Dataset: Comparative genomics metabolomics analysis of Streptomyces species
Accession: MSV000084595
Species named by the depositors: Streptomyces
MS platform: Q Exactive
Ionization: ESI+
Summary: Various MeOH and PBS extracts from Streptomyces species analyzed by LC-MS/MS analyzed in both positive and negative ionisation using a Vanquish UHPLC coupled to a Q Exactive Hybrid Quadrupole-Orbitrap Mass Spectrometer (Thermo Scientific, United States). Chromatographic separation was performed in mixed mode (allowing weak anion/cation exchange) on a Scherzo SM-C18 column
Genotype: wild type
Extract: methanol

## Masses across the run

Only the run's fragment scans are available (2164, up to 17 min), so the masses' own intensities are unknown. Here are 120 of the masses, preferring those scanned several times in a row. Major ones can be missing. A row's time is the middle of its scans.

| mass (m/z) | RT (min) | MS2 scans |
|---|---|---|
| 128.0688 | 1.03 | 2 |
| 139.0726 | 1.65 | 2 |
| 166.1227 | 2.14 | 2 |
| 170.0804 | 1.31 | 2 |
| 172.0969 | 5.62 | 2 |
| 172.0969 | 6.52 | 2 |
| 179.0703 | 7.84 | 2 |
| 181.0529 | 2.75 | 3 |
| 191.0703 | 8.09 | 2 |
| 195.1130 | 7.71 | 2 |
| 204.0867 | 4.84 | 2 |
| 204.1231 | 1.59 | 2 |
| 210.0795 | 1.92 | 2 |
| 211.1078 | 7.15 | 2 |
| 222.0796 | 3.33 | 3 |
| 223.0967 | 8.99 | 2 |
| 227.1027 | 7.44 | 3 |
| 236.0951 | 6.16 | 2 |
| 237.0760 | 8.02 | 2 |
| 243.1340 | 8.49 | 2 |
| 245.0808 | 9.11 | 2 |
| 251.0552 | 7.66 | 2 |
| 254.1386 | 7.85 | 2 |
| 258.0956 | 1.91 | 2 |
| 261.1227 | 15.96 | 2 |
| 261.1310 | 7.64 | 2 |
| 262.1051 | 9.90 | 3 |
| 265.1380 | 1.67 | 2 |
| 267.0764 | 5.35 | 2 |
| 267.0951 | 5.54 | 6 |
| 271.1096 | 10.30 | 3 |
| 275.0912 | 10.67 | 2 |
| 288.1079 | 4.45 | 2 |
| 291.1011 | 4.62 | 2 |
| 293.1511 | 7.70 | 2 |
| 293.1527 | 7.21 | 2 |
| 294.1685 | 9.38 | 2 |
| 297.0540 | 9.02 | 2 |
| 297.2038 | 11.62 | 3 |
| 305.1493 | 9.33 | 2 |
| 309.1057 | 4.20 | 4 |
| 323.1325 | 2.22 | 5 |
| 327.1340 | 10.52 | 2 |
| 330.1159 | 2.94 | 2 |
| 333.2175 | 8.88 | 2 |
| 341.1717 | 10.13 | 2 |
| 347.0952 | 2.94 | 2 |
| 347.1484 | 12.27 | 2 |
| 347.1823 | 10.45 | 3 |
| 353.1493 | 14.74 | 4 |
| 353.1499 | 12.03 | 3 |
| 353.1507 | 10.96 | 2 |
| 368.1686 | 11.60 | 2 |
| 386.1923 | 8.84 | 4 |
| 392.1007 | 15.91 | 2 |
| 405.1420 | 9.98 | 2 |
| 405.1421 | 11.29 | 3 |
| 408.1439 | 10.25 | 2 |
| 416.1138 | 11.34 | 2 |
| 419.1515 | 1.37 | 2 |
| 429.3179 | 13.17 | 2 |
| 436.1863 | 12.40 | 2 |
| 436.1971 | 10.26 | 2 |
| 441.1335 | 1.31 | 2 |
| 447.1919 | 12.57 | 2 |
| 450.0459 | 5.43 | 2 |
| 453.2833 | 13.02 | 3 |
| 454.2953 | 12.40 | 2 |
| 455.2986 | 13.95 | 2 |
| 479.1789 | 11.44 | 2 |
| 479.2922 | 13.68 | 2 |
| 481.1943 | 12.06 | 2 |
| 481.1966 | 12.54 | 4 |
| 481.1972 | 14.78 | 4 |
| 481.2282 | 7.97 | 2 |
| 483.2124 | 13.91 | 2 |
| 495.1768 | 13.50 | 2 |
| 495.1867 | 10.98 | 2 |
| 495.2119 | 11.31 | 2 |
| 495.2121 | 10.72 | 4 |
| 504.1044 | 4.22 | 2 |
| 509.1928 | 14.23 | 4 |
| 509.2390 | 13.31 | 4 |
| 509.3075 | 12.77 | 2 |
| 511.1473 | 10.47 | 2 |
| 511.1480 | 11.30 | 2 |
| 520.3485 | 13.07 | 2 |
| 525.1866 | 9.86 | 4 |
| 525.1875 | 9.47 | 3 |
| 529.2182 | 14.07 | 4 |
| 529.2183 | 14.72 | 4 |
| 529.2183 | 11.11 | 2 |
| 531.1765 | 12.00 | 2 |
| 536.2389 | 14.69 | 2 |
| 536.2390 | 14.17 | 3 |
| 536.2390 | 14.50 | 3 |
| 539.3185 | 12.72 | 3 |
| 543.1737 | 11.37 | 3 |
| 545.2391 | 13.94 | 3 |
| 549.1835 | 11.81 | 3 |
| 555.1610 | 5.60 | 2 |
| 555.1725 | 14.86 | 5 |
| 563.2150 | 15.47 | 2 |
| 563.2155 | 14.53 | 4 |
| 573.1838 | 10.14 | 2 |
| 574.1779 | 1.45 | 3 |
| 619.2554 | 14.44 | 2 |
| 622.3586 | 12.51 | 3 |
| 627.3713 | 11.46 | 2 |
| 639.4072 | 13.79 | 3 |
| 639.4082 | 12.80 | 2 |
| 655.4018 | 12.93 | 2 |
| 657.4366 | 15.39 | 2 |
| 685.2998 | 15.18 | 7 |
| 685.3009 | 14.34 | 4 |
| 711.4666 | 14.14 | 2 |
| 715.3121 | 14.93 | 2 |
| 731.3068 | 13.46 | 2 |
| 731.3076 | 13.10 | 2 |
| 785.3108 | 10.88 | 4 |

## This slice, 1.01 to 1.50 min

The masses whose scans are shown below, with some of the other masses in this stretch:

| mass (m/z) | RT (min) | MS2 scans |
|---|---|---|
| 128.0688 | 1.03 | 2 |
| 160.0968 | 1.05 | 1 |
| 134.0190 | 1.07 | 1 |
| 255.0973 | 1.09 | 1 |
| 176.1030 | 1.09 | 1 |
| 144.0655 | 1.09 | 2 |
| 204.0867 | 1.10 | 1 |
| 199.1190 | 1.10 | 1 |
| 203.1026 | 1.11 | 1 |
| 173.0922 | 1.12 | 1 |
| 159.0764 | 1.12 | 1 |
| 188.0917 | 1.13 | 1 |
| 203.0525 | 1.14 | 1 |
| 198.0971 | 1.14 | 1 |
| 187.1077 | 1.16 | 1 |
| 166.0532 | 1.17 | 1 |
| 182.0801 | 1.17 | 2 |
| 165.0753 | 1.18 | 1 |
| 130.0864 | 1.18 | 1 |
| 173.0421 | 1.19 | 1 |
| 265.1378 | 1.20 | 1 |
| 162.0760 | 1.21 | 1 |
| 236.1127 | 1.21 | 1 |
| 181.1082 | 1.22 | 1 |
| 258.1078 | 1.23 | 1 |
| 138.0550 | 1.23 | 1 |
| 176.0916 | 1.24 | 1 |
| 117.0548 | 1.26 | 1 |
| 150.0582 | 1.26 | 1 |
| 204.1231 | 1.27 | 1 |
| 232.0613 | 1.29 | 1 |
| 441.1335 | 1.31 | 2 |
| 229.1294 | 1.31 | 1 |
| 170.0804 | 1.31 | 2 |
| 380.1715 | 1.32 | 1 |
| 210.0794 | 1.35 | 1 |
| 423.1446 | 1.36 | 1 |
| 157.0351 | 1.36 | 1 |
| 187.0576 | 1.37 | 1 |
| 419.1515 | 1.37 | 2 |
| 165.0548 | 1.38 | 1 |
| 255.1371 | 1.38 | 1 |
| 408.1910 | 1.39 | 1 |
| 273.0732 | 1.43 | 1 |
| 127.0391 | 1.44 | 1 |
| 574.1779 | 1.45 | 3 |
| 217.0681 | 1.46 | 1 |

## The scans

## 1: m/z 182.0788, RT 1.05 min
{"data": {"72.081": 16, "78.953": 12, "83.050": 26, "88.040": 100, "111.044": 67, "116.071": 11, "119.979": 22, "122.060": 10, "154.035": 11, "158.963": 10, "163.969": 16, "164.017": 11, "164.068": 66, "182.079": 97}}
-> C7H13NNaO3+; most likely C7H13NO3 as [M+Na]+. No structure assigned. This ion alone may not settle the call.
Peak assignments: 182.079 = C7H13NNaO3+ (precursor) | 164.068 = C7H11NNaO2+ (loss of H2O) | 122.060 = C7H8NO+ | 116.071 = C5H10NO2+ (loss of C2H3NaO) | 111.044 = C6H7O2+ | 88.040 = C3H6NO2+ (loss of C4H7NaO) | 83.050 = C5H7O+ (loss of C2H6NNaO2) | 72.081 = C4H10N+ (loss of C3H3NaO3)

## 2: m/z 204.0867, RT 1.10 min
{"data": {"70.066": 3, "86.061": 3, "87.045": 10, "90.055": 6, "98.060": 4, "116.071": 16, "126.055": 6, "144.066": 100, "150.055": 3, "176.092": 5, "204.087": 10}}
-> Ion formula C8H14NO5+; adduct and structure open.
Peak assignments: 204.087 = C8H14NO5+ (precursor) | 176.092 = C7H14NO4+ (loss of CO) | 144.066 = C6H10NO3+ (loss of C2H4O2) | 126.055 = C6H8NO2+ (loss of C2H6O3) | 116.071 = C5H10NO2+ (loss of C3H4O3) | 98.060 = C5H8NO+ (loss of C3H6O4) | 90.055 = C3H8NO2+ (loss of C5H6O3) | 87.045 = C4H7O2+ (loss of C4H7NO3)

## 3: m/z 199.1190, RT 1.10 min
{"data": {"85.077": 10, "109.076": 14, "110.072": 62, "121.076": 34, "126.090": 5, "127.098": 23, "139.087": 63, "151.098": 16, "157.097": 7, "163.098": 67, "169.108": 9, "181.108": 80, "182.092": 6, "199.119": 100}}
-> Ion formula C8H15N4O2+; adduct and structure open.
Peak assignments: 199.119 = C8H15N4O2+ (precursor) | 182.092 = C8H12N3O2+ (loss of NH3) | 181.108 = C8H13N4O+ (loss of H2O) | 169.108 = C7H13N4O+ (loss of CH2O) | 163.098 = C8H11N4+ (loss of 2 H2O) | 157.097 = C7H13N2O2+ (loss of CH2N2) | 151.098 = C7H11N4+ (loss of CH4O2) | 139.087 = C7H11N2O+ (loss of CH4N2O) | 127.098 = C5H11N4+ (loss of C3H4O2) | 121.076 = C7H9N2+ (loss of CH6N2O2) | 110.072 = C5H8N3+ (loss of C3H7NO2) | 109.076 = C6H9N2+ (loss of C2H6N2O2) | 85.077 = C4H9N2+ (loss of C4H6N2O2)

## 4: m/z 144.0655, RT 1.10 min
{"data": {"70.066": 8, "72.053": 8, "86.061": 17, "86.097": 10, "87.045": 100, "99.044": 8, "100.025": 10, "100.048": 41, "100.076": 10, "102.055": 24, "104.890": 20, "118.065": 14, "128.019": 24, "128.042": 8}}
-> Ion formula C6H10NO3+; adduct and structure open.
Peak assignments: 102.055 = C4H8NO2+ (loss of C2H2O) | 100.076 = C5H10NO+ (loss of CO2) | 99.044 = C5H7O2+ (loss of CH3NO) | 87.045 = C4H7O2+ (loss of C2H3NO) | 86.061 = C4H8NO+ (loss of C2H2O2) | 70.066 = C4H8N+ (loss of C2H2O3)

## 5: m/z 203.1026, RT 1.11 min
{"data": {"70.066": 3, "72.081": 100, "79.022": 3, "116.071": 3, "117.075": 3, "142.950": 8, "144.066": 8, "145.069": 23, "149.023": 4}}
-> Ion formula C8H15N2O4+; adduct and structure open.
Peak assignments: 144.066 = C6H10NO3+ (loss of C2H5NO) | 72.081 = C4H10N+ (loss of C4H5NO4)

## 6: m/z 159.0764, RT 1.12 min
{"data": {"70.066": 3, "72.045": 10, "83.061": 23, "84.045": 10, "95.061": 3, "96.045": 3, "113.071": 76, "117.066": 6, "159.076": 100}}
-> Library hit: 5-hydroxyectoine; C6H10N2O3; [M+H]+; CC1=NC(C(=O)O)C(O)CN1.
Peak assignments: 159.076 = C6H11N2O3+ (precursor) | 117.066 = C4H9N2O2+ (loss of C2H2O) | 113.071 = C5H9N2O+ (loss of CH2O2) | 96.045 = C5H6NO+ (loss of CH5NO2) | 95.061 = C5H7N2+ (loss of CH2O2 + H2O) | 84.045 = C4H6NO+ (loss of C2H5NO2) | 83.061 = C4H7N2+ (loss of C2H4O3) | 72.045 = C3H6NO+ (loss of C3H5NO2)

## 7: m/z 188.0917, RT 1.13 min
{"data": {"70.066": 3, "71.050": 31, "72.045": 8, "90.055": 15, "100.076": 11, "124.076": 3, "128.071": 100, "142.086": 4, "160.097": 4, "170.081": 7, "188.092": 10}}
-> C8H14NO4+; most likely C8H13NO4 as [M+H]+. No structure assigned.
Peak assignments: 188.092 = C8H14NO4+ (precursor) | 170.081 = C8H12NO3+ (loss of H2O) | 128.071 = C6H10NO2+ (loss of C2H4O2) | 100.076 = C5H10NO+ (loss of C3H4O3) | 90.055 = C3H8NO2+ (loss of C5H6O2) | 72.045 = C3H6NO+ (loss of C5H8O3) | 71.050 = C4H7O+ (loss of C4H7NO3)

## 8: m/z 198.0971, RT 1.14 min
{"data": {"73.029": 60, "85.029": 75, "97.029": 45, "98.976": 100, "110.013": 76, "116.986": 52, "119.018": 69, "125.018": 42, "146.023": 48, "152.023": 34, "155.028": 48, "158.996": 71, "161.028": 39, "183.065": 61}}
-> Ion formula probably C6H16NO6+. This ion alone may not settle the call. Much of the strong signal is not assigned to this ion.

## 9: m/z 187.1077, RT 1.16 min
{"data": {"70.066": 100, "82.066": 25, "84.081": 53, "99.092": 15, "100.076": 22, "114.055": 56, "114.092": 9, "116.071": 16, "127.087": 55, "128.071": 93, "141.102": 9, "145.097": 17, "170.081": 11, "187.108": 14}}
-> Ion formula C8H15N2O3+; adduct and structure open. Class: Carboxylic acids and derivatives.
Peak assignments: 187.108 = C8H15N2O3+ (precursor) | 170.081 = C8H12NO3+ (loss of NH3) | 145.097 = C6H13N2O2+ (loss of C2H2O) | 141.102 = C7H13N2O+ (loss of CH2O2) | 128.071 = C6H10NO2+ (loss of C2H5NO) | 127.087 = C6H11N2O+ (loss of C2H4O2) | 116.071 = C5H10NO2+ (loss of C3H5NO) | 114.092 = C6H12NO+ (loss of C2H3NO2) | 114.055 = C5H8NO2+ (loss of C3H7NO) | 100.076 = C5H10NO+ (loss of C3H5NO2) | 99.092 = C5H11N2+ (loss of C3H4O3) | 84.081 = C5H10N+ (loss of C3H5NO3) | 82.066 = C5H8N+ (loss of C3H7NO3) | 70.066 = C4H8N+ (loss of C4H7NO3)

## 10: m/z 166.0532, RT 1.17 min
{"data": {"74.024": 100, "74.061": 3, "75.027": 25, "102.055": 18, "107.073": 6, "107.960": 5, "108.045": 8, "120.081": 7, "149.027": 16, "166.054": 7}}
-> [M+H]+ of C5H11NO3S, probably Methionine sulfoxide, C[S+]([O-])CCC(N)C(=O)O.
Possible structures for C5H11NO3S [M+H]+ (probability): Methionine sulfoxide, C[S+]([O-])CCC(N)C(=O)O 0.83 | something else 0.17
Peak assignments: 166.054 = C5H12NO3S+ (precursor) | 149.027 = C5H9O3S+ (loss of NH3) | 102.055 = C4H8NO2+ (piece *CCC(N)C(=O)O) | 74.024 = C2H4NO2+ (loss of C3H8OS)

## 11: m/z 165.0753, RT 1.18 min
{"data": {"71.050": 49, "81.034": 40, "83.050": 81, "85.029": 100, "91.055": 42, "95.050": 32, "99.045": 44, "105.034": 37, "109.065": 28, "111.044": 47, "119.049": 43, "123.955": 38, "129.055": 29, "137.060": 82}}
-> Mass differences fit 2 H2O to 129.055, 3 H2O to 111.044. By mass alone: 99.045 C5H7O2+, 91.055 C7H7+. Commonly read as 91.055 (benzyl or tropylium), though other structures fit. Formula: undetermined. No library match.

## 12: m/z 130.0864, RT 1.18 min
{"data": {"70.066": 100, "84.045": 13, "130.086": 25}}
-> Ion formula C6H12NO2+; adduct and structure open.
Peak assignments: 130.086 = C6H12NO2+ (precursor) | 84.045 = C4H6NO+ (loss of C2H6O) | 70.066 = C4H8N+ (loss of C2H4O2)

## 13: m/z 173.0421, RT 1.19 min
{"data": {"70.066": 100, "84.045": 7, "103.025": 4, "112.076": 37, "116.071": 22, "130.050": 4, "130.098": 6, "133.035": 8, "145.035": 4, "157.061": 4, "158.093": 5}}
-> Formula: undetermined. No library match.

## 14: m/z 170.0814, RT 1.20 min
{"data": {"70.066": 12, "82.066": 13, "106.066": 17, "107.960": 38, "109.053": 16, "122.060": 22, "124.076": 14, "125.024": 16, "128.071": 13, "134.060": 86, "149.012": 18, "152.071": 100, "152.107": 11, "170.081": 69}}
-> C8H12NO3+; most likely C8H11NO3 as [M+H]+. No structure assigned.
Peak assignments: 170.081 = C8H12NO3+ (precursor) | 152.071 = C8H10NO2+ (loss of H2O) | 134.060 = C8H8NO+ (loss of 2 H2O) | 128.071 = C6H10NO2+ (loss of C2H2O) | 125.024 = C6H5O3+ (loss of C2H7N) | 124.076 = C7H10NO+ (loss of CH2O2) | 122.060 = C7H8NO+ (loss of CH4O2) | 109.053 = C6H7NO+• | 106.066 = C7H8N+ (loss of CH2O2 + H2O) | 82.066 = C5H8N+ (loss of C3H4O3) | 70.066 = C4H8N+ (loss of C4H4O3)

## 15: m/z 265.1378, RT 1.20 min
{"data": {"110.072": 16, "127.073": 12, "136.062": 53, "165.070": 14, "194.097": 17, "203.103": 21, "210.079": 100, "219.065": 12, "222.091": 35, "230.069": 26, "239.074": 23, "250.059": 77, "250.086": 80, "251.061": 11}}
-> Ion formula probably C7H13N12+. A better scan would help confirm this. Much of the strong signal is not assigned to this ion.

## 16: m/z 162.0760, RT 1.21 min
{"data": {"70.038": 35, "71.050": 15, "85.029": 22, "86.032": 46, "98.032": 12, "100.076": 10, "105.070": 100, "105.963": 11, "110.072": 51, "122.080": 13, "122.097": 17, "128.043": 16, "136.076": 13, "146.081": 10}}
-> Ion formula probably C6H12NO4+. Much of the strong signal is not assigned to this ion.

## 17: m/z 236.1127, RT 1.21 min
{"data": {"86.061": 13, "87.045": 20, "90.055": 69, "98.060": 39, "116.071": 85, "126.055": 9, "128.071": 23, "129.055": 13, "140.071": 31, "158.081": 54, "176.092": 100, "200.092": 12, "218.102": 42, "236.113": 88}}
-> C9H18NO6+; most likely C9H17NO6 as [M+H]+. No structure assigned. Class: Carboxylic acids and derivatives.
Peak assignments: 236.113 = C9H18NO6+ (precursor) | 218.102 = C9H16NO5+ (loss of H2O) | 200.092 = C9H14NO4+ (loss of 2 H2O) | 176.092 = C7H14NO4+ (loss of C2H4O2) | 158.081 = C7H12NO3+ (loss of C2H6O3) | 140.071 = C7H10NO2+ | 129.055 = C6H9O3+ (loss of C3H9NO3) | 128.071 = C6H10NO2+ (loss of C3H8O4) | 126.055 = C6H8NO2+ | 116.071 = C5H10NO2+ (loss of C4H8O4) | 98.060 = C5H8NO+ (loss of C4H10O5) | 90.055 = C3H8NO2+ (loss of C6H10O4) | 87.045 = C4H7O2+ (loss of C5H11NO4) | 86.061 = C4H8NO+ (loss of C5H10O5)

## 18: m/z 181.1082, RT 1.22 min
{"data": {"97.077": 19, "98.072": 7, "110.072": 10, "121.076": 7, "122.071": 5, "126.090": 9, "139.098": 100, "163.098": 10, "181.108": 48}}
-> C8H13N4O+; most likely C8H12N4O as [M+H]+. No structure assigned.
Peak assignments: 181.108 = C8H13N4O+ (precursor) | 163.098 = C8H11N4+ (loss of H2O) | 139.098 = C6H11N4+ (loss of C2H2O) | 122.071 = C6H8N3+ (loss of C2H5NO) | 121.076 = C7H9N2+ (loss of CH4N2O) | 110.072 = C5H8N3+ (loss of C3H5NO) | 98.072 = C4H8N3+ (loss of C4H5NO) | 97.077 = C5H9N2+ (loss of C3H4N2O)

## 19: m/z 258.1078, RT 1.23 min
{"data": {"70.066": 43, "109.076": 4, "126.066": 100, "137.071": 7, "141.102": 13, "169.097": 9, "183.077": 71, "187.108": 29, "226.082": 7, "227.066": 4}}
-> Mass differences fit C2H5NO2 to 183.077, C5H8O4 to 126.066. By mass alone: 169.097 C8H13N2O2+, 141.102 C7H13N2O+, 137.071 C7H9N2O+, 126.066 C5H8N3O+. Formula: undetermined. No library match.

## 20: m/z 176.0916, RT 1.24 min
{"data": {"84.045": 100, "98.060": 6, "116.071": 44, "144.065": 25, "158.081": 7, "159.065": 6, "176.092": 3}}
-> Ion formula C7H14NO4+; adduct and structure open.
Peak assignments: 176.092 = C7H14NO4+ (precursor) | 159.065 = C7H11O4+ (loss of NH3) | 158.081 = C7H12NO3+ (loss of H2O) | 144.065 = C6H10NO3+ (loss of CH4O) | 116.071 = C5H10NO2+ (loss of C2H4O2) | 98.060 = C5H8NO+ (loss of C2H6O3) | 84.045 = C4H6NO+ (loss of C3H8O3)

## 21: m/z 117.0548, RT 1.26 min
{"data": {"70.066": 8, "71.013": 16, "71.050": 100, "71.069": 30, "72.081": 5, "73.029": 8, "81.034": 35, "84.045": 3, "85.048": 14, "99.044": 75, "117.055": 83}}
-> C5H9O3+; most likely C5H8O3 as [M+H]+. No structure assigned.
Peak assignments: 117.055 = C5H9O3+ (precursor) | 99.044 = C5H7O2+ (loss of H2O) | 81.034 = C5H5O+ (loss of 2 H2O) | 73.029 = C3H5O2+ (loss of C2H4O) | 71.050 = C4H7O+ (loss of CH2O2) | 71.013 = C3H3O2+ (loss of C2H6O)

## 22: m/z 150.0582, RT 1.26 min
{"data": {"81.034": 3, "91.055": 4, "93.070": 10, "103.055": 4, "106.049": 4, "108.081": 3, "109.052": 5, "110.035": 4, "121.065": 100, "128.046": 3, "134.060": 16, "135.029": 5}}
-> Ion formula probably C5H12NO2S+. A better scan would help confirm this. Much of the strong signal is not assigned to this ion.

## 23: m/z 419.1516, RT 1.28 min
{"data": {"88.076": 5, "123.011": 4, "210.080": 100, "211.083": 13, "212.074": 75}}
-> Ion formula C14H31N2O8S2+; adduct and structure open.
Peak assignments: 212.074 = C10H14NO2S+ | 210.080 = C7H16NO4S+ | 88.076 = C4H10NO+

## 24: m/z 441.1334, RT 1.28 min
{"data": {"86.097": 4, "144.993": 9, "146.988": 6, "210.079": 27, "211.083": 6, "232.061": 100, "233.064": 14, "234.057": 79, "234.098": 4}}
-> Ion formula probably C14H30N2NaO8S2+. Class: Oxazinanes.
Peak assignments: 210.079 = C7H16NO4S+ | 144.993 = C3H6NaO3S+ | 86.097 = C5H12N+

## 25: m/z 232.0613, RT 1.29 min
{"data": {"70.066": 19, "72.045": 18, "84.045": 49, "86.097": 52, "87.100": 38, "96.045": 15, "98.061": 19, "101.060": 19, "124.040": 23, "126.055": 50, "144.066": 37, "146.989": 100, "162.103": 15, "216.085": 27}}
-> Tentatively 3[N-Morpholino]propane sulfonic acid, O=S(=O)(O)CCCN1CCOCC1 or a related isomer (C7H15NO4S, [M+Na]+). This ion alone may not settle the call.
Peak assignments: 144.066 = C6H10NO3+ | 126.055 = C6H8NO2+ | 124.040 = C6H6NO2+ | 101.060 = C5H9O2+ (loss of C2H6NNaO2S) | 98.061 = C5H8NO+ | 96.045 = C5H6NO+ | 86.097 = C5H12N+ (loss of C2H3NaO4S) | 84.045 = C4H6NO+ | 72.045 = C3H6NO+ (loss of C4H9NaO3S) | 70.066 = C4H8N+ (loss of C3H7NaO4S)

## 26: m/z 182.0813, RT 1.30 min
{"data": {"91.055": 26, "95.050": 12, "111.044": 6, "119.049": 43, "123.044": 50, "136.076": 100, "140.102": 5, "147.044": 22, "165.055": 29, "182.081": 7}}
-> Level 2: Tyrosine | C9H11NO3 | [M+H]+ | NC(Cc1ccc(O)cc1)C(=O)O.
Peak assignments: 182.081 = C9H12NO3+ (precursor) | 165.055 = C9H9O3+ (loss of NH3) | 147.044 = C9H7O2+ (loss of H2O + NH3) | 136.076 = C8H10NO+ (loss of CH2O2) | 123.044 = C7H7O2+ (loss of C2H5NO) | 119.049 = C8H7O+ (loss of CH5NO2) | 95.050 = C6H7O+ (loss of C3H5NO2) | 91.055 = C7H7+ (loss of C2H5NO3)

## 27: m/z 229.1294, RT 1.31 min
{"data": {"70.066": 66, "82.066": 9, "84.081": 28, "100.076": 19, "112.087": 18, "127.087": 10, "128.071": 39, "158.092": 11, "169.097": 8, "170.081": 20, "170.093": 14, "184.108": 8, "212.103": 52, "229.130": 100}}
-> C9H17N4O3+; most likely C9H16N4O3 as [M+H]+. No structure assigned.
Peak assignments: 229.130 = C9H17N4O3+ (precursor) | 212.103 = C9H14N3O3+ (loss of NH3) | 184.108 = C8H14N3O2+ (loss of CH3NO) | 170.093 = C7H12N3O2+ (loss of C2H5NO) | 170.081 = C8H12NO3+ (loss of CH5N3) | 169.097 = C8H13N2O2+ (loss of CH4N2O) | 158.092 = C6H12N3O2+ (loss of C3H5NO) | 128.071 = C6H10NO2+ (loss of C3H7N3O) | 127.087 = C6H11N2O+ (loss of C3H6N2O2) | 112.087 = C5H10N3+ (loss of C4H7NO3) | 100.076 = C5H10NO+ (loss of C4H7N3O2) | 84.081 = C5H10N+ (loss of C4H7N3O3) | 82.066 = C5H8N+ (loss of C4H9N3O3) | 70.066 = C4H8N+ (loss of C5H9N3O3)

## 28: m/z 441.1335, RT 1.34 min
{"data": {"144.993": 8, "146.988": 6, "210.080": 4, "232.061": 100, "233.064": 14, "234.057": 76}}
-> Comes out with scan 25, and together they fit one molecule, C7H15NO4S, as [M+Na]+ there and [2M+Na]+ here. The ion is then C14H30N2NaO8S2+.
Peak assignments: 144.993 = C3H6NaO3S+

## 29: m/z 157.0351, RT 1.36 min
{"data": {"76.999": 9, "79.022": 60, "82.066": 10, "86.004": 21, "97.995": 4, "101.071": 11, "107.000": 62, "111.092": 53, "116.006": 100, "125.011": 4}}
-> Ion formula C4H13O2S2+; adduct and structure open. A better scan would help confirm this. Much of the strong signal is not assigned to this ion.

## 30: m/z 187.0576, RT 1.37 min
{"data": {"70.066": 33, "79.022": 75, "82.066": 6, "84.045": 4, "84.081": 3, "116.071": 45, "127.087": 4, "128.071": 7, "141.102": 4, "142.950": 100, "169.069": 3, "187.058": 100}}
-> Formula: undetermined. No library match.

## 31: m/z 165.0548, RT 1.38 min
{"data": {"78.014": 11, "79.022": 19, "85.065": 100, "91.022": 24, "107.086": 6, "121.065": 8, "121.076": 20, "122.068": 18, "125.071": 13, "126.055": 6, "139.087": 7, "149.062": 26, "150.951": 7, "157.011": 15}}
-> Ion formula probably C9H9O3+. Much of the strong signal is not assigned to this ion.

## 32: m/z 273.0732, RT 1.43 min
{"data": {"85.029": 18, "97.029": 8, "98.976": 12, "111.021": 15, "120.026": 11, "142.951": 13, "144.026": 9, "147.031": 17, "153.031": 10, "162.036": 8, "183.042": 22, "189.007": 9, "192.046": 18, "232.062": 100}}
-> Mass differences fit C6H10O5 to 111.021. By mass alone: 97.029 C5H5O2+, 85.029 C4H5O2+. Formula: undetermined. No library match.

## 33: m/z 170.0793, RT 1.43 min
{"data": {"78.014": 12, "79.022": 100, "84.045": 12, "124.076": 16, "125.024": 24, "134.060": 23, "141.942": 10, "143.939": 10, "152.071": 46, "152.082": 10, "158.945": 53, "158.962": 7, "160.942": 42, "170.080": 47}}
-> Ion formula probably C6H13NNaO3+. This ion alone may not settle the call. Much of the strong signal is not assigned to this ion.

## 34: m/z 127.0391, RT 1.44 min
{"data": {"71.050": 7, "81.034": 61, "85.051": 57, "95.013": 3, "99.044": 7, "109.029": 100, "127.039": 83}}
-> Ion formula C6H7O3+; adduct and structure open. May be an in-source fragment.
Peak assignments: 127.039 = C6H7O3+ (precursor) | 109.029 = C6H5O2+ (loss of H2O) | 99.044 = C5H7O2+ (loss of CO) | 81.034 = C5H5O+ (loss of CH2O2) | 71.050 = C4H7O+ (loss of C2O2)

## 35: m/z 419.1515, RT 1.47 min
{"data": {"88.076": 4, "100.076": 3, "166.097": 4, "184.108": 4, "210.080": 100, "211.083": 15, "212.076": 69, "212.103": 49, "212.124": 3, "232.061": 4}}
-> Ion formula C14H31N2O8S2+; adduct and structure open.

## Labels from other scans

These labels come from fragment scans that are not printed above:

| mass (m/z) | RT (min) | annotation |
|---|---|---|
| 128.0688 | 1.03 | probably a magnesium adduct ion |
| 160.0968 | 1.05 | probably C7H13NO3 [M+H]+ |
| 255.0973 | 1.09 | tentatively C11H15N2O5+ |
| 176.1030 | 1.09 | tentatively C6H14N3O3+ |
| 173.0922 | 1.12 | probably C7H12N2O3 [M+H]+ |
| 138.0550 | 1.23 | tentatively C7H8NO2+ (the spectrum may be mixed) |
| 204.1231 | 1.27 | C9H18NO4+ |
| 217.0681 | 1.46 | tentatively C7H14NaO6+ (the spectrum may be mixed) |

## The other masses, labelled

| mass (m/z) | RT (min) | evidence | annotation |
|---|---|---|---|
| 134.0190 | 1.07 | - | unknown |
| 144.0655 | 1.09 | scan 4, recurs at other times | C6H10NO3+ (perhaps background, or a peak's tail) |
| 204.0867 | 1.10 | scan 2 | C8H14NO5+ |
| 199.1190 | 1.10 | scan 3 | C8H15N4O2+ |
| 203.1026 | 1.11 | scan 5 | C8H15N2O4+ |
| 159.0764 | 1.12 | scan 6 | putatively 5-hydroxyectoine, C6H10N2O3 [M+H]+ |
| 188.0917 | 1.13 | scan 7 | probably C8H13NO4 [M+H]+ |
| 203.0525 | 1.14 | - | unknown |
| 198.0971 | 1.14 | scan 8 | tentatively C6H16NO6+ (the spectrum may be mixed) |
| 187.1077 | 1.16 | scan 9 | C8H15N2O3+ |
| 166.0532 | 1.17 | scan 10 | likely Methionine sulfoxide, C5H11NO3S [M+H]+ |
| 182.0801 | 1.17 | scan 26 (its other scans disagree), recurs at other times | putatively Tyrosine, C9H11NO3 [M+H]+ (perhaps background, or a peak's tail) |
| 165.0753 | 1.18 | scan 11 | unknown |
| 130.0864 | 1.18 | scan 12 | C6H12NO2+ |
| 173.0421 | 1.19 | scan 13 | unknown |
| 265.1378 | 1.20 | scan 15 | tentatively C7H13N12+ (the spectrum may be mixed) |
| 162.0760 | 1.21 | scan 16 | tentatively C6H12NO4+ (the spectrum may be mixed) |
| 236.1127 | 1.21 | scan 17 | probably C9H17NO6 [M+H]+ |
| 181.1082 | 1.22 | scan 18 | probably C8H12N4O [M+H]+ |
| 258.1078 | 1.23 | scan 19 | unknown |
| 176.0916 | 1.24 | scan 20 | C7H14NO4+ |
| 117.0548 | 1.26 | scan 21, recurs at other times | probably C5H8O3 [M+H]+ (perhaps background, or a peak's tail) |
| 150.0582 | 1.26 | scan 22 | tentatively C5H12NO2S+ (the spectrum may be mixed) |
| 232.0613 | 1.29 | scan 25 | tentatively 3[N-Morpholino]propane sulfonic acid or an isomer, C7H15NO4S [M+Na]+, usually a lab contaminant |
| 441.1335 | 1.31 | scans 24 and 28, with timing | probably [2M+Na]+ of the molecule that gives 232.0613 (tentatively 3[N-Morpholino]propane sulfonic acid or an isomer), usually a lab contaminant |
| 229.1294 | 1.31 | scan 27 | probably C9H16N4O3 [M+H]+ |
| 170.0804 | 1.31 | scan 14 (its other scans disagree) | probably C8H11NO3 [M+H]+ |
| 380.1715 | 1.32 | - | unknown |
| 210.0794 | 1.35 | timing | probably [M+H]+ of the molecule that gives 232.0613 (tentatively 3[N-Morpholino]propane sulfonic acid or an isomer), usually a lab contaminant |
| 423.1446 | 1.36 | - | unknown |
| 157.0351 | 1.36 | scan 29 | probably C4H13O2S2+ (the spectrum may be mixed) |
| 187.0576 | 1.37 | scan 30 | unknown |
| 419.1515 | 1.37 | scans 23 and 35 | C14H31N2O8S2+ |
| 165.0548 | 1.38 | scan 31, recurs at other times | tentatively C9H9O3+ (the spectrum may be mixed) (perhaps background, or a peak's tail) |
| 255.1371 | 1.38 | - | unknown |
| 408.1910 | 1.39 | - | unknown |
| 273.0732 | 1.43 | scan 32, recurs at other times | unknown (perhaps background, or a peak's tail) |
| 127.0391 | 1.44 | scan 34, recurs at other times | C6H7O3+ (perhaps background, or a peak's tail) |
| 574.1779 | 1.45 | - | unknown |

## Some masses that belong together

- At 1.29 min, 3 masses probably come from one molecule, tentatively 3[N-Morpholino]propane sulfonic acid or an isomer (C7H15NO4S), usually a lab contaminant: 232.0613 [M+Na]+, 210.0794 [M+H]+ and 441.1335 [2M+Na]+.